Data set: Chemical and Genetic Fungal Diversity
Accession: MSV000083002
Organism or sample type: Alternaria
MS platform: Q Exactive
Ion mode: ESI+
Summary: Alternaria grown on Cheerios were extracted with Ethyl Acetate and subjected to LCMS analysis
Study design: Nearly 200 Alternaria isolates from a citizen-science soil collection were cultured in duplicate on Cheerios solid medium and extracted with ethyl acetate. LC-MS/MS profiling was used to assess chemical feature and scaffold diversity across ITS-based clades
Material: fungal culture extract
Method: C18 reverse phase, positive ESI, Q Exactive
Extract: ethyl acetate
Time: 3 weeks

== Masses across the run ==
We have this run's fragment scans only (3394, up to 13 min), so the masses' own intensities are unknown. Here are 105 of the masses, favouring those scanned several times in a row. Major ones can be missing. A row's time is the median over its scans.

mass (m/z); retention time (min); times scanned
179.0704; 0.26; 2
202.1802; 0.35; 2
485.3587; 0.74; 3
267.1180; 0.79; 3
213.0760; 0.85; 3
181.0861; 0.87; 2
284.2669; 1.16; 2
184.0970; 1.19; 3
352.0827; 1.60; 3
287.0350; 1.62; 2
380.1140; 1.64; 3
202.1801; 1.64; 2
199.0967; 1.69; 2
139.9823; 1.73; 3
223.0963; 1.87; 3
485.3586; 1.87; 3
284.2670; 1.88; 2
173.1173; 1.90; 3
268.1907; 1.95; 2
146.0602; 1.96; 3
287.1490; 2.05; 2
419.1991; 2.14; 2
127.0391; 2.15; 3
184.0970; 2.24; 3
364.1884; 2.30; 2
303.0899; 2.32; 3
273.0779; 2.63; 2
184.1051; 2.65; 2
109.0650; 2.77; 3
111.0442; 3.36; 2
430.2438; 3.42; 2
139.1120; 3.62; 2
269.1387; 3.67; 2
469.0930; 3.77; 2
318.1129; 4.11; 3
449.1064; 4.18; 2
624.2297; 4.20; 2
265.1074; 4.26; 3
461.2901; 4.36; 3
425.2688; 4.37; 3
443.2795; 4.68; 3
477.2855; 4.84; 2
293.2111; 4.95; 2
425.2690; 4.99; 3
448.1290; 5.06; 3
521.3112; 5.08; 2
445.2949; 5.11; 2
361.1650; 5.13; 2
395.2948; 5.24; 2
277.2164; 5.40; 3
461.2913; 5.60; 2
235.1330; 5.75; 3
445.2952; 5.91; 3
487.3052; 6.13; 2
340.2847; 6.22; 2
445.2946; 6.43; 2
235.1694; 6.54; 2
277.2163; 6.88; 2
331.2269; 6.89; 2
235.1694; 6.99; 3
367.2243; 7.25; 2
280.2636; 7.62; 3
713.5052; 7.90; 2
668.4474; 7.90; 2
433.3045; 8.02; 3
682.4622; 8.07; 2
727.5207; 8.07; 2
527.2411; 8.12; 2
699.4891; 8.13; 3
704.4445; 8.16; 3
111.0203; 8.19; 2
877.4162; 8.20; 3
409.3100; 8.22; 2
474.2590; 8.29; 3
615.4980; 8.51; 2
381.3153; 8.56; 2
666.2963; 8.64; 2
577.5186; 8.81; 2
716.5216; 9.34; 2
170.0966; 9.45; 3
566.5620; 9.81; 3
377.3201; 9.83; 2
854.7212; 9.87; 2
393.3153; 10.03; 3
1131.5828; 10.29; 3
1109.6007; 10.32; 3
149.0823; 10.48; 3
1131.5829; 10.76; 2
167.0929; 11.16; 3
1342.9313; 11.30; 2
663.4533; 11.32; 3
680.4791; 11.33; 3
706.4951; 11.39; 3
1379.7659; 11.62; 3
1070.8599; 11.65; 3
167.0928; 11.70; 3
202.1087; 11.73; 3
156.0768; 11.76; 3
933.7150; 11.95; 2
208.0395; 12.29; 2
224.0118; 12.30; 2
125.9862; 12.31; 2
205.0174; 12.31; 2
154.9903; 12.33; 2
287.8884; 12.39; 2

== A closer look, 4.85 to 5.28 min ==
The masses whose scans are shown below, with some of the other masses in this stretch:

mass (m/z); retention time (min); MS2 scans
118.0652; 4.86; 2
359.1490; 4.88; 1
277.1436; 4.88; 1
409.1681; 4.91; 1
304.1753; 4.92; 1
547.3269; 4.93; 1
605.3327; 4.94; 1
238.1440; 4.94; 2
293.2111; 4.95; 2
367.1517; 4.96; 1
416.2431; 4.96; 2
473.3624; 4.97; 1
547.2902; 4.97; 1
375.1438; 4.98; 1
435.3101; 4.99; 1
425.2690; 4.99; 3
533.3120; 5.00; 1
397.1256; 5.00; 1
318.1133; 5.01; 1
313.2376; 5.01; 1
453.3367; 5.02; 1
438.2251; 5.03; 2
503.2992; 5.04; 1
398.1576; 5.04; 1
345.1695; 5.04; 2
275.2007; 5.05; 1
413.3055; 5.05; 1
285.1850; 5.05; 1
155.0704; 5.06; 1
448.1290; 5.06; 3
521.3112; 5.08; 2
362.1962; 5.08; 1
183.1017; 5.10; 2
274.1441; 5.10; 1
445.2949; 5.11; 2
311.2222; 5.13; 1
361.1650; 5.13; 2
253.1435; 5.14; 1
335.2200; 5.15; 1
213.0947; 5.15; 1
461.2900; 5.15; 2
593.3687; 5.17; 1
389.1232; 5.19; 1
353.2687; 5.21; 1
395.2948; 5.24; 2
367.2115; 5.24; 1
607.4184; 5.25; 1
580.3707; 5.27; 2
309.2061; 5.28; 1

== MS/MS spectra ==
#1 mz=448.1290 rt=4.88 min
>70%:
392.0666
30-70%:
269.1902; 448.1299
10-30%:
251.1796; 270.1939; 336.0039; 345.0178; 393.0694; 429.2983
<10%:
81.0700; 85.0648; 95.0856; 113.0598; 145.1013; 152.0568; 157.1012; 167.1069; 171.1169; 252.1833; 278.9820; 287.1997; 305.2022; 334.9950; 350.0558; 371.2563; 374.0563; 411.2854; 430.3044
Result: Likely metal adduct ion. (p = 0.50)

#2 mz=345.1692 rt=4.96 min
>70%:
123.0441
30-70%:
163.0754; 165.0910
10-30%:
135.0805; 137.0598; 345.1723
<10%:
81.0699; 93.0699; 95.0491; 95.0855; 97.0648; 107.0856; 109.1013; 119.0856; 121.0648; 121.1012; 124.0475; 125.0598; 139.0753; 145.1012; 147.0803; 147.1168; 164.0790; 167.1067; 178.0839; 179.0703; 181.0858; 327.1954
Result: Composition C20H25O5+; not identified further. (p = 0.99).
Peak formulas, by exact mass:
  345.1723: precursor
  179.0703: C10H11O3+
  167.1067: C10H15O2+
  165.0910: C10H13O2+
  163.0754: C10H11O2+
  137.0598: C8H9O2+
  135.0805: C9H11O+
  123.0441: C7H7O2+
  109.1013: C8H13+
  107.0856: C8H11+
  95.0491: C6H7O+
  93.0699: C7H9+

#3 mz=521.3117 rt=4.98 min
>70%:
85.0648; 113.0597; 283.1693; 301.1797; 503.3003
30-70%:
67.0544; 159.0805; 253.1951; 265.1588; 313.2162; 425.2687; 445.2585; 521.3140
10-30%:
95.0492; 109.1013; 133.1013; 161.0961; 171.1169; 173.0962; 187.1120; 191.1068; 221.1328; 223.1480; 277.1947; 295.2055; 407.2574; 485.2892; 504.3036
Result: Composition C29H45O8+; not identified further. (p = 1.00).
Peak formulas, by exact mass:
  521.3140: precursor
  503.3003: C29H43O7+ (loss of H2O)
  485.2892: C29H41O6+ (loss of 2 H2O)
  445.2585: C26H37O6+ (loss of C3H8O2)
  425.2687: C27H37O4+
  407.2574: C27H35O3+
  313.2162: C21H29O2+
  301.1797: C19H25O3+
  295.2055: C21H27O+
  283.1693: C19H23O2+
  277.1947: C21H25+
  265.1588: C19H21O+
  253.1951: C19H25+
  223.1480: C17H19+
  221.1328: C17H17+
  191.1068: C12H15O2+
  187.1120: C13H15O+
  173.0962: C12H13O+
  171.1169: C13H15+
  161.0961: C11H13O+
  159.0805: C11H11O+
  133.1013: C10H13+
  113.0597: C6H9O2+
  109.1013: C8H13+
  95.0492: C6H7O+
  85.0648: C5H9O+
  67.0544: C5H7+

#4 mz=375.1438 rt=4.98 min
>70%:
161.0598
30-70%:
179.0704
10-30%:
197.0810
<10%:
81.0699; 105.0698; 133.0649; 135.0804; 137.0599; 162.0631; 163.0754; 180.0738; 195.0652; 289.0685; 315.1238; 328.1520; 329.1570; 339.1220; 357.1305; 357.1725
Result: Best ion formula, uncertain: C20H23O7+. (p = 0.51).
Peak formulas, by exact mass:
  197.0810: C10H13O4+
  179.0704: C10H11O3+
  163.0754: C10H11O2+
  161.0598: C10H9O2+
  137.0599: C8H9O2+

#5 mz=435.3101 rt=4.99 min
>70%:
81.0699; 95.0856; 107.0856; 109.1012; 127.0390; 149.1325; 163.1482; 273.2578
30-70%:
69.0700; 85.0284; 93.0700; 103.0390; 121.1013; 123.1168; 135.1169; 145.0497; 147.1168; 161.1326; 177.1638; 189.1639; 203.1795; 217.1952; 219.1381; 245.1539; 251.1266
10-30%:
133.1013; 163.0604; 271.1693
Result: Composition C26H43O5+; not identified further. (p = 0.95).
Peak formulas, by exact mass:
  273.2578: C20H33+
  245.1539: C16H21O2+
  219.1381: C14H19O2+
  217.1952: C16H25+
  203.1795: C15H23+
  189.1639: C14H21+
  177.1638: C13H21+
  163.1482: C12H19+
  163.0604: C6H11O5+
  161.1326: C12H17+
  149.1325: C11H17+
  147.1168: C11H15+
  145.0497: C6H9O4+
  135.1169: C10H15+
  133.1013: C10H13+
  127.0390: C6H7O3+
  123.1168: C9H15+
  121.1013: C9H13+
  109.1012: C8H13+
  107.0856: C8H11+
  103.0390: C4H7O3+
  95.0856: C7H11+
  93.0700: C7H9+
  85.0284: C4H5O2+
  81.0699: C6H9+
  69.0700: C5H9+

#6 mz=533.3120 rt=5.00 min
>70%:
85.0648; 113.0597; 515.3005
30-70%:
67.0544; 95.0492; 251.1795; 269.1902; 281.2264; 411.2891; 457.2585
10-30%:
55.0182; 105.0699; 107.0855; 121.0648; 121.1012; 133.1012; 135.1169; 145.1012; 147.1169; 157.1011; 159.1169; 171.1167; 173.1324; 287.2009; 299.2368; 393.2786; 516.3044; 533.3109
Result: Ion C30H45O8+, likely [M+H]+ of C30H44O8; structure open. (p = 0.94).
Peak formulas, by exact mass:
  533.3109: precursor
  515.3005: C30H43O7+ (loss of H2O)
  457.2585: C27H37O6+ (loss of C3H8O2)
  411.2891: C27H39O3+
  393.2786: C27H37O2+
  299.2368: C21H31O+
  287.2009: C19H27O2+
  281.2264: C21H29+
  269.1902: C19H25O+
  251.1795: C19H23+
  173.1324: C13H17+
  171.1167: C13H15+
  159.1169: C12H15+
  157.1011: C12H13+
  147.1169: C11H15+
  145.1012: C11H13+
  135.1169: C10H15+
  133.1012: C10H13+
  121.1012: C9H13+
  121.0648: C8H9O+
  113.0597: C6H9O2+
  107.0855: C8H11+
  105.0699: C8H9+
  95.0492: C6H7O+
  85.0648: C5H9O+
  67.0544: C5H7+
  55.0182: C3H3O+

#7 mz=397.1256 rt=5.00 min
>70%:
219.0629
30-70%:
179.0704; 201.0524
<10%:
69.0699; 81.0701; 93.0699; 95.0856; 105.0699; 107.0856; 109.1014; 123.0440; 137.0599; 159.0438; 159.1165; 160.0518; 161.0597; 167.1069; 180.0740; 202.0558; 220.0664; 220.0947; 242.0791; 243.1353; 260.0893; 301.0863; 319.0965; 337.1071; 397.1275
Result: Ion C20H22NaO7+, likely [M+Na]+ of C20H22O7; structure open. (p = 0.98).
Peak formulas, by exact mass:
  397.1275: precursor
  337.1071: C20H17O5+
  219.0629: C10H12NaO4+
  201.0524: C10H10NaO3+
  179.0704: C10H11O3+
  167.1069: C10H15O2+

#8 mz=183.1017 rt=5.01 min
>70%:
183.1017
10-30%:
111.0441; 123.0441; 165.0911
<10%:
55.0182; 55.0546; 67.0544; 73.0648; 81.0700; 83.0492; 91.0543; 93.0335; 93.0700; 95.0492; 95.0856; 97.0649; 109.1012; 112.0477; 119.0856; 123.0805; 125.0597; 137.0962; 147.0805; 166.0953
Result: Composition C10H15O3+; not identified further. (p = 1.00).
Peak formulas, by exact mass:
  183.1017: precursor
  165.0911: C10H13O2+ (loss of H2O)
  147.0805: C10H11O+ (loss of 2 H2O)
  137.0962: C9H13O+ (loss of CH2O2)
  125.0597: C7H9O2+ (loss of C3H6O)
  123.0805: C8H11O+ (loss of C2H4O2)
  123.0441: C7H7O2+ (loss of C3H8O)
  119.0856: C9H11+ (loss of CH2O2 + H2O)
  111.0441: C6H7O2+ (loss of C4H8O)
  109.1012: C8H13+ (loss of C2H2O3)
  97.0649: C6H9O+ (loss of C4H6O2)
  95.0856: C7H11+ (loss of C3H4O3)
  95.0492: C6H7O+ (loss of C4H8O2)
  93.0700: C7H9+ (loss of C3H6O3)
  93.0335: C6H5O+ (loss of C4H10O2)
  91.0543: C7H7+ (loss of C3H8O3)
  83.0492: C5H7O+
  81.0700: C6H9+
  73.0648: C4H9O+
  67.0544: C5H7+
  55.0546: C4H7+

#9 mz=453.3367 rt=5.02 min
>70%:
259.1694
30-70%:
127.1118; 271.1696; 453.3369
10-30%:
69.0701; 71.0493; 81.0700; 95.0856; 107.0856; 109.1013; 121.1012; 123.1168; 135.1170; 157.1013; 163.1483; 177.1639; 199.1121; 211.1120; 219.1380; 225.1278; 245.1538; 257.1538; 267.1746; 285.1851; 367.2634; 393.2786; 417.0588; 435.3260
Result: Composition C30H45O3+; not identified further. (p = 1.00).
Peak formulas, by exact mass:
  453.3369: precursor
  435.3260: C30H43O2+ (loss of H2O)
  393.2786: C27H37O2+ (loss of C3H8O)
  367.2634: C25H35O2+ (loss of C5H10O)
  285.1851: C19H25O2+
  271.1696: C18H23O2+
  267.1746: C19H23O+
  259.1694: C17H23O2+
  257.1538: C17H21O2+
  245.1538: C16H21O2+
  225.1278: C16H17O+
  219.1380: C14H19O2+
  211.1120: C15H15O+
  199.1121: C14H15O+
  177.1639: C13H21+
  163.1483: C12H19+
  157.1013: C12H13+
  135.1170: C10H15+
  127.1118: C8H15O+
  123.1168: C9H15+
  121.1012: C9H13+
  109.1013: C8H13+
  107.0856: C8H11+
  95.0856: C7H11+
  81.0700: C6H9+
  71.0493: C4H7O+
  69.0701: C5H9+

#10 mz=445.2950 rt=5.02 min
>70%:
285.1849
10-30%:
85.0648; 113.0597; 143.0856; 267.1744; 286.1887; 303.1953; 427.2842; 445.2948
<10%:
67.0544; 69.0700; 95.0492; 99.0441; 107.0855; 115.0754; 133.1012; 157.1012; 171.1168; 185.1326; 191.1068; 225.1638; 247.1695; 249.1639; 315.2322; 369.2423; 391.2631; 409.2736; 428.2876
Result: Composition C27H41O5+; not identified further. (p = 1.00). Likely class: Steroids and steroid derivatives.
Peak formulas, by exact mass:
  445.2948: precursor
  427.2842: C27H39O4+ (loss of H2O)
  409.2736: C27H37O3+ (loss of 2 H2O)
  391.2631: C27H35O2+ (loss of 3 H2O)
  369.2423: C24H33O3+ (loss of C3H8O2)
  315.2322: C21H31O2+
  303.1953: C19H27O3+
  285.1849: C19H25O2+
  267.1744: C19H23O+
  247.1695: C16H23O2+
  225.1638: C17H21+
  191.1068: C12H15O2+
  185.1326: C14H17+
  171.1168: C13H15+
  143.0856: C11H11+
  115.0754: C6H11O2+
  113.0597: C6H9O2+
  99.0441: C5H7O2+
  85.0648: C5H9O+

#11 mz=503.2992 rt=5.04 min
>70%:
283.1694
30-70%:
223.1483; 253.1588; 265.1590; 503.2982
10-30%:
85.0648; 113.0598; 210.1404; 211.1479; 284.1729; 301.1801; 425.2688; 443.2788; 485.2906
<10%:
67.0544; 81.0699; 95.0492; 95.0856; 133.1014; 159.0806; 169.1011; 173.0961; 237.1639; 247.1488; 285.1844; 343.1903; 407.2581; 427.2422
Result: Composition C29H43O7+; not identified further. (p = 1.00).
Peak formulas, by exact mass:
  503.2982: precursor
  485.2906: C29H41O6+ (loss of H2O)
  443.2788: C27H39O5+ (loss of C2H4O2)
  425.2688: C27H37O4+ (loss of C2H6O3)
  407.2581: C27H35O3+
  343.1903: C21H27O4+
  301.1801: C19H25O3+
  285.1844: C19H25O2+
  283.1694: C19H23O2+
  265.1590: C19H21O+
  253.1588: C18H21O+
  247.1488: C19H19+
  237.1639: C18H21+
  223.1483: C17H19+
  211.1479: C16H19+
  210.1404: C16H18+•
  173.0961: C12H13O+
  169.1011: C13H13+
  159.0806: C11H11O+
  133.1014: C10H13+
  113.0598: C6H9O2+
  95.0856: C7H11+
  95.0492: C6H7O+
  85.0648: C5H9O+
  81.0699: C6H9+
  67.0544: C5H7+

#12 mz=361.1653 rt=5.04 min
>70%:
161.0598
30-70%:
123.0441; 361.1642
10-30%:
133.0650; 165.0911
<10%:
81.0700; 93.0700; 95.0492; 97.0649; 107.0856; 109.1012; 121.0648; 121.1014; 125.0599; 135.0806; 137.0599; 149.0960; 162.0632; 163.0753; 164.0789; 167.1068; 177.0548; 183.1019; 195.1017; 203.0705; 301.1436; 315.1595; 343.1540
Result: Ion C20H25O6+, likely [M+H]+ of C20H24O6; structure open. (p = 0.85).
Peak formulas, by exact mass:
  361.1642: precursor
  343.1540: C20H23O5+ (loss of H2O)
  315.1595: C19H23O4+ (loss of CH2O2)
  301.1436: C18H21O4+ (loss of C2H4O2)
  183.1019: C10H15O3+
  165.0911: C10H13O2+
  163.0753: C10H11O2+
  161.0598: C10H9O2+
  135.0806: C9H11O+
  133.0650: C9H9O+
  123.0441: C7H7O2+

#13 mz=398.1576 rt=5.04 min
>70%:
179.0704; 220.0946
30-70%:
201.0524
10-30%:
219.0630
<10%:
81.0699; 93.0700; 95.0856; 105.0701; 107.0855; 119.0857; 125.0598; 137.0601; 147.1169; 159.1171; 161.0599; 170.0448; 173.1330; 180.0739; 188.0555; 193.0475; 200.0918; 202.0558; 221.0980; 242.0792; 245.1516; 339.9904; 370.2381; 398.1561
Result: Ion C20H25NNaO6+, likely [M+Na]+ of C20H25NO6; structure open. Another ion of the same compound would help confirm this. (p = 0.78).
Peak formulas, by exact mass:
  398.1561: precursor
  242.0792: C12H13NNaO3+
  220.0946: C10H15NNaO3+
  219.0630: C10H12NaO4+
  201.0524: C10H10NaO3+
  179.0704: C10H11O3+
  161.0599: C10H9O2+

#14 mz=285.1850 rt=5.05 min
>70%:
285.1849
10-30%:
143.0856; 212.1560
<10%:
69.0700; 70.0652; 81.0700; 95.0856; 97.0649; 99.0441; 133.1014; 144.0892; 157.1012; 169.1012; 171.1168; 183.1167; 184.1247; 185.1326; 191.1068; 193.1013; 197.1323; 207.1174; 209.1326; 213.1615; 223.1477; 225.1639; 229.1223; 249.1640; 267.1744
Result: Composition C19H25O2+; not identified further. (p = 0.96).
Peak formulas, by exact mass:
  285.1849: precursor
  267.1744: C19H23O+ (loss of H2O)
  249.1640: C19H21+ (loss of 2 H2O)
  229.1223: C15H17O2+ (loss of C4H8)
  225.1639: C17H21+ (loss of C2H4O2)
  223.1477: C17H19+ (loss of C2H6O2)
  212.1560: C16H20+•
  209.1326: C16H17+ (loss of C3H8O2)
  207.1174: C16H15+
  197.1323: C15H17+ (loss of C4H8O2)
  191.1068: C12H15O2+ (loss of C7H10)
  185.1326: C14H17+
  183.1167: C14H15+
  171.1168: C13H15+
  169.1012: C13H13+
  157.1012: C12H13+
  143.0856: C11H11+
  133.1014: C10H13+
  99.0441: C5H7O2+
  97.0649: C6H9O+
  95.0856: C7H11+
  81.0700: C6H9+
  69.0700: C5H9+

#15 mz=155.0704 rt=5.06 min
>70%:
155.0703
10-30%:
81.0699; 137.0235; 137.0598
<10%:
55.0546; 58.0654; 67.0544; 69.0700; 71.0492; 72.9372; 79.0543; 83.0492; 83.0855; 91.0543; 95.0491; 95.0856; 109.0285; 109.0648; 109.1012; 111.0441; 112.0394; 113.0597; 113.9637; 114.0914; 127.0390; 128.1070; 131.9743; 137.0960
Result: Ion C8H11O3+, likely [M+H]+ of C8H10O3; structure open. (p = 0.74).
Peak formulas, by exact mass:
  155.0703: precursor
  137.0598: C8H9O2+ (loss of H2O)
  127.0390: C6H7O3+ (loss of C2H4)
  113.0597: C6H9O2+ (loss of C2H2O)
  111.0441: C6H7O2+ (loss of C2H4O)
  109.0648: C7H9O+ (loss of CH2O2)
  109.0285: C6H5O2+ (loss of C2H6O)
  95.0491: C6H7O+ (loss of C2H4O2)
  91.0543: C7H7+ (loss of CH2O2 + H2O)
  83.0855: C6H11+ (loss of C2O3)
  83.0492: C5H7O+ (loss of C3H4O2)
  81.0699: C6H9+ (loss of C2H2O3)
  79.0543: C6H7+ (loss of C2H4O3)
  71.0492: C4H7O+ (loss of C4H4O2)
  69.0700: C5H9+ (loss of C3H2O3)
  67.0544: C5H7+ (loss of C3H4O3)
  55.0546: C4H7+

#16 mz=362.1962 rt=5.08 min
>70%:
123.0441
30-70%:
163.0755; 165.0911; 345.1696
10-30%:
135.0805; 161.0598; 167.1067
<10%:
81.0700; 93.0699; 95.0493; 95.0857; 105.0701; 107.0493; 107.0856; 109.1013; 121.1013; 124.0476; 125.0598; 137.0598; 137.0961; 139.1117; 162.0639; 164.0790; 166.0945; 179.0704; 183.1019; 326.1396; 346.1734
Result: Ion C20H28NO5+, likely [M+NH4]+ of C20H24O5; structure open. (p = 0.98).
Peak formulas, by exact mass:
  345.1696: C20H25O5+ (loss of NH3)
  183.1019: C10H15O3+
  179.0704: C10H11O3+
  167.1067: C10H15O2+
  165.0911: C10H13O2+
  163.0755: C10H11O2+
  161.0598: C10H9O2+
  137.0598: C8H9O2+
  135.0805: C9H11O+
  125.0598: C7H9O2+
  123.0441: C7H7O2+
  121.1013: C9H13+
  109.1013: C8H13+
  107.0856: C8H11+
  107.0493: C7H7O+
  95.0493: C6H7O+
  93.0699: C7H9+
  81.0700: C6H9+

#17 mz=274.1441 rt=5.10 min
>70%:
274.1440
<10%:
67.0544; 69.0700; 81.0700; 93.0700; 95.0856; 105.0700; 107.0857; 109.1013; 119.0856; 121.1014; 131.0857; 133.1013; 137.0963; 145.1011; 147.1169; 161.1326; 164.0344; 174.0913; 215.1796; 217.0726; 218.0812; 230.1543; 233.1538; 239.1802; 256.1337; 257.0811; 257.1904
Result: Ion C16H20NO3+, likely [M+H]+ of C16H19NO3; structure open. (p = 0.83).
Peak formulas, by exact mass:
  274.1440: precursor
  256.1337: C16H18NO2+ (loss of H2O)
  230.1543: C15H20NO+ (loss of CO2)
  218.0812: C12H12NO3+ (loss of C4H8)
  217.0726: C12H11NO3+•
  174.0913: C11H12NO+
  164.0344: C8H6NO3+
  161.1326: C12H17+
  147.1169: C11H15+
  145.1011: C11H13+
  137.0963: C9H13O+
  133.1013: C10H13+
  131.0857: C10H11+
  121.1014: C9H13+
  119.0856: C9H11+
  109.1013: C8H13+
  107.0857: C8H11+
  105.0700: C8H9+
  95.0856: C7H11+
  93.0700: C7H9+
  81.0700: C6H9+
  69.0700: C5H9+
  67.0544: C5H7+

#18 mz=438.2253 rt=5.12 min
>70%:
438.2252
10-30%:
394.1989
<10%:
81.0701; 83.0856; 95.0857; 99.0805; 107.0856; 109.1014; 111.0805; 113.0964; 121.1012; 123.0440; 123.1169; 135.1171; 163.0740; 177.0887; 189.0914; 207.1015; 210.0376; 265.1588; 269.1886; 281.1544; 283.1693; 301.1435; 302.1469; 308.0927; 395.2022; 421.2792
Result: Ion C24H33NNaO5+, likely [M+Na]+ of C24H33NO5; structure open. A better scan would help confirm this. (p = 0.87).
Peak formulas, by exact mass:
  438.2252: precursor
  394.1989: C22H29NNaO4+ (loss of C2H4O)
  301.1435: C18H21O4+
  283.1693: C19H23O2+
  265.1588: C19H21O+
  210.0376: C7H9NNaO5+
  207.1015: C12H15O3+
  177.0887: C9H14NaO2+
  163.0740: C8H12NaO2+
  109.1014: C8H13+
  107.0856: C8H11+
  99.0805: C6H11O+
  95.0857: C7H11+
  83.0856: C6H11+
  81.0701: C6H9+

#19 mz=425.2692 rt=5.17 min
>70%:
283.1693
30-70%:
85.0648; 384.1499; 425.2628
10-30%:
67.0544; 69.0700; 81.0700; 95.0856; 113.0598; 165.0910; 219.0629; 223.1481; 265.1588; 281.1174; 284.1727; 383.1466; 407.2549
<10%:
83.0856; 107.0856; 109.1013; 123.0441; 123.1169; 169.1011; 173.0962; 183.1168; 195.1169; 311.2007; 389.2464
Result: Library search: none. No formula scored well. Small ions: 169.1011 C13H13+, 123.1169 C9H15+, 123.0441 C7H7O2+, 113.0598 C6H9O2+, 109.1013 C8H13+, 107.0856 C8H11+, 95.0856 C7H11+, 85.0648 C5H9O+, 83.0856 C6H11+, 81.0700 C6H9+, 69.0700 C5H9+, 67.0544 C5H7+.

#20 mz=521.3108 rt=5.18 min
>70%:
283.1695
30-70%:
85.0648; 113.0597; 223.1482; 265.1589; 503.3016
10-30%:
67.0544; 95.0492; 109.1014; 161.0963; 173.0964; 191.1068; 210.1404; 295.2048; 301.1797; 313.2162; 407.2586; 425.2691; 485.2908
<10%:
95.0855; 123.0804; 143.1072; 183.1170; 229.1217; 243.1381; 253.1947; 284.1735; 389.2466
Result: Composition C29H45O8+; not identified further. (p = 1.00).
Peak formulas, by exact mass:
  503.3016: C29H43O7+ (loss of H2O)
  485.2908: C29H41O6+ (loss of 2 H2O)
  425.2691: C27H37O4+
  407.2586: C27H35O3+
  389.2466: C27H33O2+
  313.2162: C21H29O2+
  301.1797: C19H25O3+
  295.2048: C21H27O+
  283.1695: C19H23O2+
  265.1589: C19H21O+
  253.1947: C19H25+
  243.1381: C16H19O2+
  229.1217: C15H17O2+
  223.1482: C17H19+
  210.1404: C16H18+•
  191.1068: C12H15O2+
  183.1170: C14H15+
  173.0964: C12H13O+
  161.0963: C11H13O+
  143.1072: C8H15O2+
  123.0804: C8H11O+
  113.0597: C6H9O2+
  109.1014: C8H13+
  95.0855: C7H11+
  95.0492: C6H7O+
  85.0648: C5H9O+
  67.0544: C5H7+

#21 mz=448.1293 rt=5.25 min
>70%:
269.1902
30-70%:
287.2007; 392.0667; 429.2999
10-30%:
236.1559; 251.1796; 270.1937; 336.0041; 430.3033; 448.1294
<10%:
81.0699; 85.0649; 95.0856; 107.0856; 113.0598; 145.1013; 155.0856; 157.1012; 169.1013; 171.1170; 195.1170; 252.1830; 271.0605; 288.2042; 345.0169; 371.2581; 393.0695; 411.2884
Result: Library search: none. No formula scored well. Losses from the precursor: C4H8 to 392.0667. Small ions: 157.1012 C12H13+, 113.0598 C6H9O2+, 85.0649 C5H9O+.

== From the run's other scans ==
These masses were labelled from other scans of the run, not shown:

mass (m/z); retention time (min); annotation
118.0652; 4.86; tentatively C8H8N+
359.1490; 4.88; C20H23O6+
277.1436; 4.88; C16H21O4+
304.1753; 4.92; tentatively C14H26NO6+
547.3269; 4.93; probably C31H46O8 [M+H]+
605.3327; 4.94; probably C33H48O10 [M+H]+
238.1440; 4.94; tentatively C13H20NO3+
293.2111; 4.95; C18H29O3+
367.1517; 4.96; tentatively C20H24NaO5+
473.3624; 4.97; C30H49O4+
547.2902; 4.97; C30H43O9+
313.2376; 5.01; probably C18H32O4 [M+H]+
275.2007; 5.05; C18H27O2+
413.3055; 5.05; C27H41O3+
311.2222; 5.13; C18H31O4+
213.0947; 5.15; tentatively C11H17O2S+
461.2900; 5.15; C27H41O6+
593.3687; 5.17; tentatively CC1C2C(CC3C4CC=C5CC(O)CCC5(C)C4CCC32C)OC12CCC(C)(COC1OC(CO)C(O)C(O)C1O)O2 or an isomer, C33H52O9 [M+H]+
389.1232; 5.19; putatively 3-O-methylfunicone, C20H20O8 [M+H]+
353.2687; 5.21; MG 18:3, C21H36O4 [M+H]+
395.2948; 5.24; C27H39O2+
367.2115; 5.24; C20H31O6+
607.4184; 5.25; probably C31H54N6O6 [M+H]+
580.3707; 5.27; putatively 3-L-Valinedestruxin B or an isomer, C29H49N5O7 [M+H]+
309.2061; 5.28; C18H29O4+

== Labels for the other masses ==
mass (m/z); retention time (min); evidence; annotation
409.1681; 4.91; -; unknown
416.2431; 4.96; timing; probably [M+H]+ of the molecule that gives 438.2251 (C24H33NO5)
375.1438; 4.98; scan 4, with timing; probably [M+H]+ of the molecule that gives 397.1256 (C20H22O7)
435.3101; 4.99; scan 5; C26H43O5+
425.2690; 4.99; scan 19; unknown
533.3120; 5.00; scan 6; probably C30H44O8 [M+H]+
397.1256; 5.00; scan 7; probably C20H22O7 [M+Na]+
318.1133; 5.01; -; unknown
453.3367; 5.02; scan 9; C30H45O3+
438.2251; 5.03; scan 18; probably C24H33NO5 [M+Na]+
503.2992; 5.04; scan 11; C29H43O7+
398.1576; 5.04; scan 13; probably C20H25NO6 [M+Na]+
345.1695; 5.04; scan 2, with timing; probably [M+H]+ of the molecule that gives 362.1962 (C20H24O5)
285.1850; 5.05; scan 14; C19H25O2+
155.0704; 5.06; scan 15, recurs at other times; probably C8H10O3 [M+H]+ (perhaps background, or a peak's tail)
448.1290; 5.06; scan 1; probably a metal adduct ion
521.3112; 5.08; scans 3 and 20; C29H45O8+
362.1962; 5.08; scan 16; probably C20H24O5 [M+NH4]+
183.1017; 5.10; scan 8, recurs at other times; C10H15O3+ (perhaps background, or a peak's tail)
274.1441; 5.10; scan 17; probably C16H19NO3 [M+H]+
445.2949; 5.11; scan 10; C27H41O5+
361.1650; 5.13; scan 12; probably C20H24O6 [M+H]+
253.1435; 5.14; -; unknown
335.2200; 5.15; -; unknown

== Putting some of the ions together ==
- At 5.00 min, 2 masses probably come from one molecule, C20H22O7: 397.1256 [M+Na]+ and 375.1438 [M+H]+.
- At 5.03 min, 2 masses probably come from one molecule, C24H33NO5: 438.2251 [M+Na]+ and 416.2431 [M+H]+.
- At 5.08 min, 2 masses probably come from one molecule, C20H24O5: 362.1962 [M+NH4]+ and 345.1695 [M+H]+.